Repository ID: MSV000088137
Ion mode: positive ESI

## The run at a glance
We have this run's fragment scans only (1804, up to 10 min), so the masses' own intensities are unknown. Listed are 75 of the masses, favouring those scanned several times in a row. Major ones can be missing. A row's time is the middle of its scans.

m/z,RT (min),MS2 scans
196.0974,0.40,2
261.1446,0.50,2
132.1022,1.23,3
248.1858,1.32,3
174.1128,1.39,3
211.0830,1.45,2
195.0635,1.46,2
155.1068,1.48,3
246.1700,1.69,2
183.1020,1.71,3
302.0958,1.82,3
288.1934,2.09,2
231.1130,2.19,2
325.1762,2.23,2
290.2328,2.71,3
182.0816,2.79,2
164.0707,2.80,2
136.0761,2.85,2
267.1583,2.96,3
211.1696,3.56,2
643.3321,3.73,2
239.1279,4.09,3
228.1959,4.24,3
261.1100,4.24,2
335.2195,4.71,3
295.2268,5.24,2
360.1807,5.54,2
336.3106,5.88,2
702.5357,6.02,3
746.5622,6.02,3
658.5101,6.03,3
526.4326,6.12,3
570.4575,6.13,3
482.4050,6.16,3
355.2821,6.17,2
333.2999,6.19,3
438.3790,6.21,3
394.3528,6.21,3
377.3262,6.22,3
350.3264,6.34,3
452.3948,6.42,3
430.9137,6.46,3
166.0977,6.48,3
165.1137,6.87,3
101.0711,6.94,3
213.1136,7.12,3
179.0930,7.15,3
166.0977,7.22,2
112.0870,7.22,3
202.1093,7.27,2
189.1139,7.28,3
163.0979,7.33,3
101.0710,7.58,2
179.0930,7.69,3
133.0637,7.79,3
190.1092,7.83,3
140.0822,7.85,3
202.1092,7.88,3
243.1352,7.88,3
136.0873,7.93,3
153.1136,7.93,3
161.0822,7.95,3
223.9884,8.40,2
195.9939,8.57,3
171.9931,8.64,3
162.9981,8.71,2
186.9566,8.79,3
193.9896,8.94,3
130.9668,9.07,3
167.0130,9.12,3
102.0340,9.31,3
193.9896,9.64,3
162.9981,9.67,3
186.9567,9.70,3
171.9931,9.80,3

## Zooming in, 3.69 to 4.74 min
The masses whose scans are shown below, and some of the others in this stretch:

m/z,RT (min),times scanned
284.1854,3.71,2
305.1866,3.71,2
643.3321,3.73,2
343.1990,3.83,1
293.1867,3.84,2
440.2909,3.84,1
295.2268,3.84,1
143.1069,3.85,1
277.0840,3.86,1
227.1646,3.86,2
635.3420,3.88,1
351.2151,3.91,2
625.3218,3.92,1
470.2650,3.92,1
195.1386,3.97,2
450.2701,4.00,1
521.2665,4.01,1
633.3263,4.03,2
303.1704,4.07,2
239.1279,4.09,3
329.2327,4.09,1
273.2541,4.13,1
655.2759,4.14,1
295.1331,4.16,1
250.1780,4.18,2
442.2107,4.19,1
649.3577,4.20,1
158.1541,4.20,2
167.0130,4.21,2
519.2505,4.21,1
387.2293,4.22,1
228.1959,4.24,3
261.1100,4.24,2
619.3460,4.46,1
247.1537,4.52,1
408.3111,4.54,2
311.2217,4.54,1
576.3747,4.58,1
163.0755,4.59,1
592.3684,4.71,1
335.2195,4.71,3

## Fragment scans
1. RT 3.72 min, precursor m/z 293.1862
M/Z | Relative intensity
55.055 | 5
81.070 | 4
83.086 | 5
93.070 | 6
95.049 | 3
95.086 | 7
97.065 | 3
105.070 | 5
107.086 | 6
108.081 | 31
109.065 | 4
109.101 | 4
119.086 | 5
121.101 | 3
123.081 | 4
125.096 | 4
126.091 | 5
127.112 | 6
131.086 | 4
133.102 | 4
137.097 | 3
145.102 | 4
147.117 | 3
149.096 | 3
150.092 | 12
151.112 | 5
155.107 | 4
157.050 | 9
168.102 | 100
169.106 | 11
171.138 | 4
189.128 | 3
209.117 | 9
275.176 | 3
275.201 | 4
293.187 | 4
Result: Tentative composition C16H25N2O3+. The call may need more than this one scan. Estimated probability 0.61.
Fragment ions:
- 293.187 = C16H25N2O3+ (precursor)
- 209.117 = C12H17O3+ loss of C4H8N2
- 168.102 = C9H14NO2+ loss of C7H11NO
- 155.107 = C9H15O2+ loss of C7H10N2O
- 151.112 = C10H15O+ loss of C6H10N2O2
- 150.092 = C9H12NO+ loss of C7H13NO2
- 133.102 = C10H13+ loss of C6H12N2O3
- 127.112 = C8H15O+ loss of C8H10N2O2
- 126.091 = C7H12NO+ loss of C9H13NO2
- 119.086 = C9H11+ loss of C7H14N2O3
- 109.101 = C8H13+ loss of C8H12N2O3
- 108.081 = C7H10N+ loss of C9H15NO3
- 107.086 = C8H11+ loss of C8H14N2O3
- 105.070 = C8H9+ loss of C8H16N2O3
- 95.086 = C7H11+ loss of C9H14N2O3
- 93.070 = C7H9+
- 83.086 = C6H11+
- 55.055 = C4H7+

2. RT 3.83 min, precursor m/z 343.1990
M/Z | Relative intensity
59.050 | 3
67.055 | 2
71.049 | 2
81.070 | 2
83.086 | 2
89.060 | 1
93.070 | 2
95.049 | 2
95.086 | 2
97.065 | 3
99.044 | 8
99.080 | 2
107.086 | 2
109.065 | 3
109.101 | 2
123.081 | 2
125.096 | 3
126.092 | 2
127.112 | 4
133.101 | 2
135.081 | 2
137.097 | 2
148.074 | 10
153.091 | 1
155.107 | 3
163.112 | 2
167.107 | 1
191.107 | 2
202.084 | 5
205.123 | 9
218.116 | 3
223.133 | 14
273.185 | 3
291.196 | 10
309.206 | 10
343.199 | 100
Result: Tentative composition C18H28N2NaO3+. This ion alone may not settle the call. Estimated probability 0.79.
Fragment ions:
- 343.199 = C18H28N2NaO3+ (precursor)
- 291.196 = C18H27O3+ loss of HN2Na
- 273.185 = C18H25O2+ loss of H3N2NaO
- 223.133 = C13H19O3+ loss of C5H9N2Na
- 218.116 = C11H17NNaO2+ loss of C7H11NO
- 205.123 = C13H17O2+ loss of C5H11N2NaO
- 202.084 = C10H13NNaO2+ loss of C8H15NO
- 191.107 = C12H15O2+ loss of C6H13N2NaO
- 167.107 = C10H15O2+ loss of C8H13N2NaO
- 163.112 = C11H15O+ loss of C7H13N2NaO2
- 155.107 = C9H15O2+ loss of C9H13N2NaO
- 153.091 = C9H13O2+ loss of C9H15N2NaO
- 148.074 = C7H11NNaO+ loss of C11H17NO2
- 137.097 = C9H13O+
- 135.081 = C9H11O+
- 133.101 = C10H13+
- 127.112 = C8H15O+
- 126.092 = C7H12NO+
- 125.096 = C8H13O+
- 123.081 = C8H11O+
- 109.101 = C8H13+
- 109.065 = C7H9O+
- 107.086 = C8H11+
- 99.080 = C6H11O+
- 99.044 = C5H7O2+
- 97.065 = C6H9O+
- 95.086 = C7H11+
- 95.049 = C6H7O+
- 93.070 = C7H9+
- 83.086 = C6H11+
- 81.070 = C6H9+
- 71.049 = C4H7O+
- 67.055 = C5H7+
- 59.050 = C3H7O+

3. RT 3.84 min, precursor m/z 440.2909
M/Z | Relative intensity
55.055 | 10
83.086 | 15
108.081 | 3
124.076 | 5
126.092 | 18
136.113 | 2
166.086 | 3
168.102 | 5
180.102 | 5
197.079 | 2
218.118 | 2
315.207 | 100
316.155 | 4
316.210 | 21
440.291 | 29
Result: Small ions: 126.092 C7H12NO+, 124.076 C7H10NO+, 83.086 C6H11+, 55.055 C4H7+. Formula candidates: C26H38N3O3+, score 0.31. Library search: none.

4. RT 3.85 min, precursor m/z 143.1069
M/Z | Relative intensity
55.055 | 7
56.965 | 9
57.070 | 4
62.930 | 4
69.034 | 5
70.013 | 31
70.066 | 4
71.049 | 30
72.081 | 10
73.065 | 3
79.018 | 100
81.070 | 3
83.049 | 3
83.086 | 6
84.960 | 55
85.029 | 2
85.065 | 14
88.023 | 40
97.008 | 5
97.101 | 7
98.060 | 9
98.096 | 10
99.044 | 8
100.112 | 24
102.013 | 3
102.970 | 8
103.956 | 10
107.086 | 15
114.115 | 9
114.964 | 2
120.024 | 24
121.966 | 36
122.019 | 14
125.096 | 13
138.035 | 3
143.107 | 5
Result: Ion C8H15O2+, likely [M+H]+ of C8H14O2; structure open. Much of the strong signal is not assigned to this ion.

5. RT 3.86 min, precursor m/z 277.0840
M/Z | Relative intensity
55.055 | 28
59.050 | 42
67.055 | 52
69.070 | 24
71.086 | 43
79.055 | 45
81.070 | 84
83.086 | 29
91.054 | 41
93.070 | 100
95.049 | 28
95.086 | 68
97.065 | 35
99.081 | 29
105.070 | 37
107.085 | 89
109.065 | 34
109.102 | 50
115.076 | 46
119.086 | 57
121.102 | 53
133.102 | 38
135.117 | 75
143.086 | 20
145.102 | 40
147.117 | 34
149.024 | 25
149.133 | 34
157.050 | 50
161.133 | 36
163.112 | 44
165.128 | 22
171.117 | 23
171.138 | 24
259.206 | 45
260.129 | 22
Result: Small ions: 165.128 C11H17O+, 163.112 C11H15O+, 157.050 C7H9O4+, 143.086 C11H11+, 135.117 C10H15+, 133.102 C10H13+, 121.102 C9H13+, 119.086 C9H11+, 115.076 C6H11O2+, 109.102 C8H13+, 109.065 C7H9O+, 107.085 C8H11+, 105.070 C8H9+, 99.081 C6H11O+, 97.065 C6H9O+, 95.086 C7H11+, 95.049 C6H7O+, 93.070 C7H9+, 91.054 C7H7+, 83.086 C6H11+, 81.070 C6H9+, 79.055 C6H7+, 71.086 C5H11+, 69.070 C5H9+, 67.055 C5H7+, 59.050 C3H7O+, 55.055 C4H7+. Formula candidates: C11H18O6P+, score 0.49. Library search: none.

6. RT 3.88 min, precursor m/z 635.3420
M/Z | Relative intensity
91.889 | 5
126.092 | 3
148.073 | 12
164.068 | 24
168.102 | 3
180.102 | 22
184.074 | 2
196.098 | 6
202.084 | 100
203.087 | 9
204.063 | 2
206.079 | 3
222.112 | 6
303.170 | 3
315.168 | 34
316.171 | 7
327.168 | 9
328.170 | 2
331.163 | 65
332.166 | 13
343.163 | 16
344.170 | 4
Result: Ion C33H48N4NaO7+, likely [M+Na]+ of C33H48N4O7; structure open. Estimated probability 0.83. Likely class: Tetrapyrroles and derivatives.
Fragment ions:
- 344.170 = C16H26NO7+
- 343.163 = C17H24N2NaO4+
- 315.168 = C16H24N2NaO3+
- 222.112 = C12H16NO3+
- 202.084 = C10H13NNaO2+
- 196.098 = C10H14NO3+
- 180.102 = C10H14NO2+
- 164.068 = C7H11NNaO2+
- 148.073 = C7H11NNaO+

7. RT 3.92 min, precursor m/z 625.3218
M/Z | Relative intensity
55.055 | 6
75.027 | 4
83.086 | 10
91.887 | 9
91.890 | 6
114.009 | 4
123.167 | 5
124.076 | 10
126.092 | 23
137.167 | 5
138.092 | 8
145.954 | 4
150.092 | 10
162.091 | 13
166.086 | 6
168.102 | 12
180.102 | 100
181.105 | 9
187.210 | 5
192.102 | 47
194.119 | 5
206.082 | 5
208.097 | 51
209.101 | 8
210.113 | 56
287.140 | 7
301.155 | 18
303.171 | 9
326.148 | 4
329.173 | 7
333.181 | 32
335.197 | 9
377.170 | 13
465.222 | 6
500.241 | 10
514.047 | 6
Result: Tentative composition C33H45N4O8+. The call may need more than this one scan. Estimated probability 0.60.
Fragment ions:
- 377.170 = C19H25N2O6+
- 335.197 = C18H27N2O4+
- 333.181 = C18H25N2O4+
- 303.171 = C17H23N2O3+
- 301.155 = C17H21N2O3+
- 287.140 = C16H19N2O3+
- 210.113 = C11H16NO3+
- 208.097 = C11H14NO3+
- 206.082 = C11H12NO3+
- 194.119 = C11H16NO2+
- 192.102 = C11H14NO2+
- 180.102 = C10H14NO2+
- 168.102 = C9H14NO2+
- 166.086 = C9H12NO2+
- 162.091 = C10H12NO+
- 150.092 = C9H12NO+
- 138.092 = C8H12NO+
- 126.092 = C7H12NO+
- 124.076 = C7H10NO+
- 83.086 = C6H11+
- 55.055 = C4H7+

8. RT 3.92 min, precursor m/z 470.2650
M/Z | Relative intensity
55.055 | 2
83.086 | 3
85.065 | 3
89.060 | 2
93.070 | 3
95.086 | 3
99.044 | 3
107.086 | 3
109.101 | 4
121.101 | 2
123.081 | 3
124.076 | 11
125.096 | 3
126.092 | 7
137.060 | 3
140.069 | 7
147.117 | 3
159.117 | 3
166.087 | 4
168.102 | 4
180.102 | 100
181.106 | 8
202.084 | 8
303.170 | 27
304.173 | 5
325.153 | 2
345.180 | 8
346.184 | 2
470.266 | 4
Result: Tentative composition C26H36N3O5+. Estimated probability 0.81.
Fragment ions:
- 470.266 = C26H36N3O5+ (precursor)
- 345.180 = C19H25N2O4+ loss of C7H11NO
- 303.170 = C17H23N2O3+ loss of C9H13NO2
- 180.102 = C10H14NO2+
- 168.102 = C9H14NO2+
- 166.087 = C9H12NO2+
- 126.092 = C7H12NO+
- 124.076 = C7H10NO+
- 109.101 = C8H13+

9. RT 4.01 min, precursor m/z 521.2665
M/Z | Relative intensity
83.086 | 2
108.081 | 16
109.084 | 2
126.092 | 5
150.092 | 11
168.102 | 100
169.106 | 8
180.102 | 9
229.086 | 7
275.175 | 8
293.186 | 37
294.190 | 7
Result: Small ions: 150.092 C9H12NO+, 108.081 C7H10N+. No confident formula. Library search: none.

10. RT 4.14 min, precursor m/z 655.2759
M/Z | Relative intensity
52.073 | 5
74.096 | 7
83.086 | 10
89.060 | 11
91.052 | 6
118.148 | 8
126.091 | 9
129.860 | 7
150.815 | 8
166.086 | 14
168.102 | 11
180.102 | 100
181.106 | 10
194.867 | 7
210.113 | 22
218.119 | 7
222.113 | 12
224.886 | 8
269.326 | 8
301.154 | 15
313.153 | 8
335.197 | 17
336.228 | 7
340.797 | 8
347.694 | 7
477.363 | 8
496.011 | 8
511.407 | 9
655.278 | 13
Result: Small ions: 126.091 C7H12NO+, 89.060 C4H9O2+, 83.086 C6H11+, 74.096 C4H12N+. No confident formula. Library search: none.

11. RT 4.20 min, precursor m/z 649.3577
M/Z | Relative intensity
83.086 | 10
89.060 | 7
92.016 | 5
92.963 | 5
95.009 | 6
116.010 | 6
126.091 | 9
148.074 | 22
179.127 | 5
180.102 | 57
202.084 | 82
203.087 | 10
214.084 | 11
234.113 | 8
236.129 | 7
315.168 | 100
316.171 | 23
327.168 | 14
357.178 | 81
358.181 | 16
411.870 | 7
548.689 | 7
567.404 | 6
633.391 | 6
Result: Small ions: 126.091 C7H12NO+, 89.060 C4H9O2+, 83.086 C6H11+. No confident formula. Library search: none.

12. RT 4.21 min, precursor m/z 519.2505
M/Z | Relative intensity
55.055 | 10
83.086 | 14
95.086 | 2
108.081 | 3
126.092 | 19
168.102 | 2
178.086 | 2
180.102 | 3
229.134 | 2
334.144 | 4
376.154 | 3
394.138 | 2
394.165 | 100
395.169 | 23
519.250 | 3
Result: Small ions: 126.092 C7H12NO+, 83.086 C6H11+, 55.055 C4H7+. Formula candidates: C25H40N2NaO6S+, score 0.10. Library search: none.

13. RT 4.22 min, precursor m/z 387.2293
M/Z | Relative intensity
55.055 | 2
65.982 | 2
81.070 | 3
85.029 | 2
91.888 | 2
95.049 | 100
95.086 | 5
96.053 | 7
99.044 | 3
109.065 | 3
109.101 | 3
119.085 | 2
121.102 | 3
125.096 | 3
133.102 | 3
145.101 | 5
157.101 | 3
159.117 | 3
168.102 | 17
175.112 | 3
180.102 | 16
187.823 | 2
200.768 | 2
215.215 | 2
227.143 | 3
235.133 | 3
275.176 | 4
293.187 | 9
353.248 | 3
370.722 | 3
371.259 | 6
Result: Ion C22H31N2O4+, likely [M+H]+ of C22H30N2O4; structure open. Estimated probability 0.88.
Fragment ions:
- 293.187 = C16H25N2O3+ loss of C6H6O
- 180.102 = C10H14NO2+
- 168.102 = C9H14NO2+
- 145.101 = C11H13+
- 95.086 = C7H11+
- 95.049 = C6H7O+

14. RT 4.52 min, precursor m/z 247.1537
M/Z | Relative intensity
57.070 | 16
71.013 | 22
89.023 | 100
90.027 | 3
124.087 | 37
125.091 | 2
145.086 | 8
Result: [M+H]+ of C12H22O5; best candidate, uncertain: dibutyl (s)-malate, CCCCOC(=O)CC(O)C(=O)OCCCC. Estimated probability 0.67. Likely class: Hydroxy acids and derivatives.
Structure candidates for C12H22O5 [M+H]+, most likely first:
- dibutyl (s)-malate, CCCCOC(=O)CC(O)C(=O)OCCCC, p=0.67
- other, p=0.33
Fragment ions:
- 145.086 = C7H13O3+ loss of C5H10O2
- 89.023 = C3H5O3+ loss of C9H18O2
- 71.013 = C3H3O2+ loss of C9H20O3
- 57.070 = C4H9+ loss of C8H14O5

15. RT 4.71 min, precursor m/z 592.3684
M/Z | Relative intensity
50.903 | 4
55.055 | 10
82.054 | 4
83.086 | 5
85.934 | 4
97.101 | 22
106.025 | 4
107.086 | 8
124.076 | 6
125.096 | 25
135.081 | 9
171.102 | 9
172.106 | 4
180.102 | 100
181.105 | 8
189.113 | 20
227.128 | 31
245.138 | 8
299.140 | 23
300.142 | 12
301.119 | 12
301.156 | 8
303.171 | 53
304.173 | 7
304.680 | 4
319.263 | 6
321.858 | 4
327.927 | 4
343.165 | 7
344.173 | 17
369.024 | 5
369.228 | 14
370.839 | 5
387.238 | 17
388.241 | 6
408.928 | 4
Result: The ion is C29H54NO11+. A better scan would help confirm this. Estimated probability 0.93.
Fragment ions:
- 387.238 = C20H35O7+
- 369.228 = C20H33O6+
- 319.263 = C21H35O2+
- 245.138 = C12H21O5+
- 227.128 = C12H19O4+
- 189.113 = C9H17O4+
- 180.102 = C10H14NO2+
- 171.102 = C9H15O3+
- 135.081 = C9H11O+
- 125.096 = C8H13O+
- 107.086 = C8H11+
- 97.101 = C7H13+
- 83.086 = C6H11+
- 55.055 = C4H7+

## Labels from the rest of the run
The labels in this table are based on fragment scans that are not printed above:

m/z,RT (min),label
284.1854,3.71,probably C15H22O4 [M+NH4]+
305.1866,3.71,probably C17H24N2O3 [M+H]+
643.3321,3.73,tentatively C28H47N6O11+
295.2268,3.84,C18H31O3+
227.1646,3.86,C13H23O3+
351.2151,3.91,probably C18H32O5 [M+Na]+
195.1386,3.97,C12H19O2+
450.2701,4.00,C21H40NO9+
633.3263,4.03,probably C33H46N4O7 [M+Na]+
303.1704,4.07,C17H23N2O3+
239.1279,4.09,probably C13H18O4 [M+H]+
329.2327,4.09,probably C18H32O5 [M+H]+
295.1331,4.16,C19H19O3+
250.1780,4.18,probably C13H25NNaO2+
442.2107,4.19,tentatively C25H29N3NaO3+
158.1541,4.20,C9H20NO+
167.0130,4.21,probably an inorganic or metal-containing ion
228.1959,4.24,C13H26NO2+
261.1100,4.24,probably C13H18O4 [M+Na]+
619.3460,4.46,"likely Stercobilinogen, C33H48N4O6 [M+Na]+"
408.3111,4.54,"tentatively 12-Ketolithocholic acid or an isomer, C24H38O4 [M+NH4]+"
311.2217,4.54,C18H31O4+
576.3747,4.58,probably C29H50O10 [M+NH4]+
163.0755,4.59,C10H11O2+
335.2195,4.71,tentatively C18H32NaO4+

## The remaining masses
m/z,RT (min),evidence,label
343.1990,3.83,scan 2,tentatively C18H28N2NaO3+
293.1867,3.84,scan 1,tentatively C16H25N2O3+
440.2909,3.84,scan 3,unlabelled
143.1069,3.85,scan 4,probably C8H14O2 [M+H]+ (the spectrum may be mixed)
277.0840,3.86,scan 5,unlabelled
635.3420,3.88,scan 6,probably C33H48N4O7 [M+Na]+
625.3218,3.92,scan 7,tentatively C33H45N4O8+
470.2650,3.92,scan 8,tentatively C26H36N3O5+
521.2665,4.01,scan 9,unlabelled
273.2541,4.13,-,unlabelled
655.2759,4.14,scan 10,unlabelled
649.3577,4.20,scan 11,unlabelled
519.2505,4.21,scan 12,unlabelled
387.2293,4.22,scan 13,probably C22H30N2O4 [M+H]+
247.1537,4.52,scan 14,"tentatively dibutyl (s)-malate, C12H22O5 [M+H]+, usually a lab contaminant"
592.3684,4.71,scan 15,probably C29H54NO11+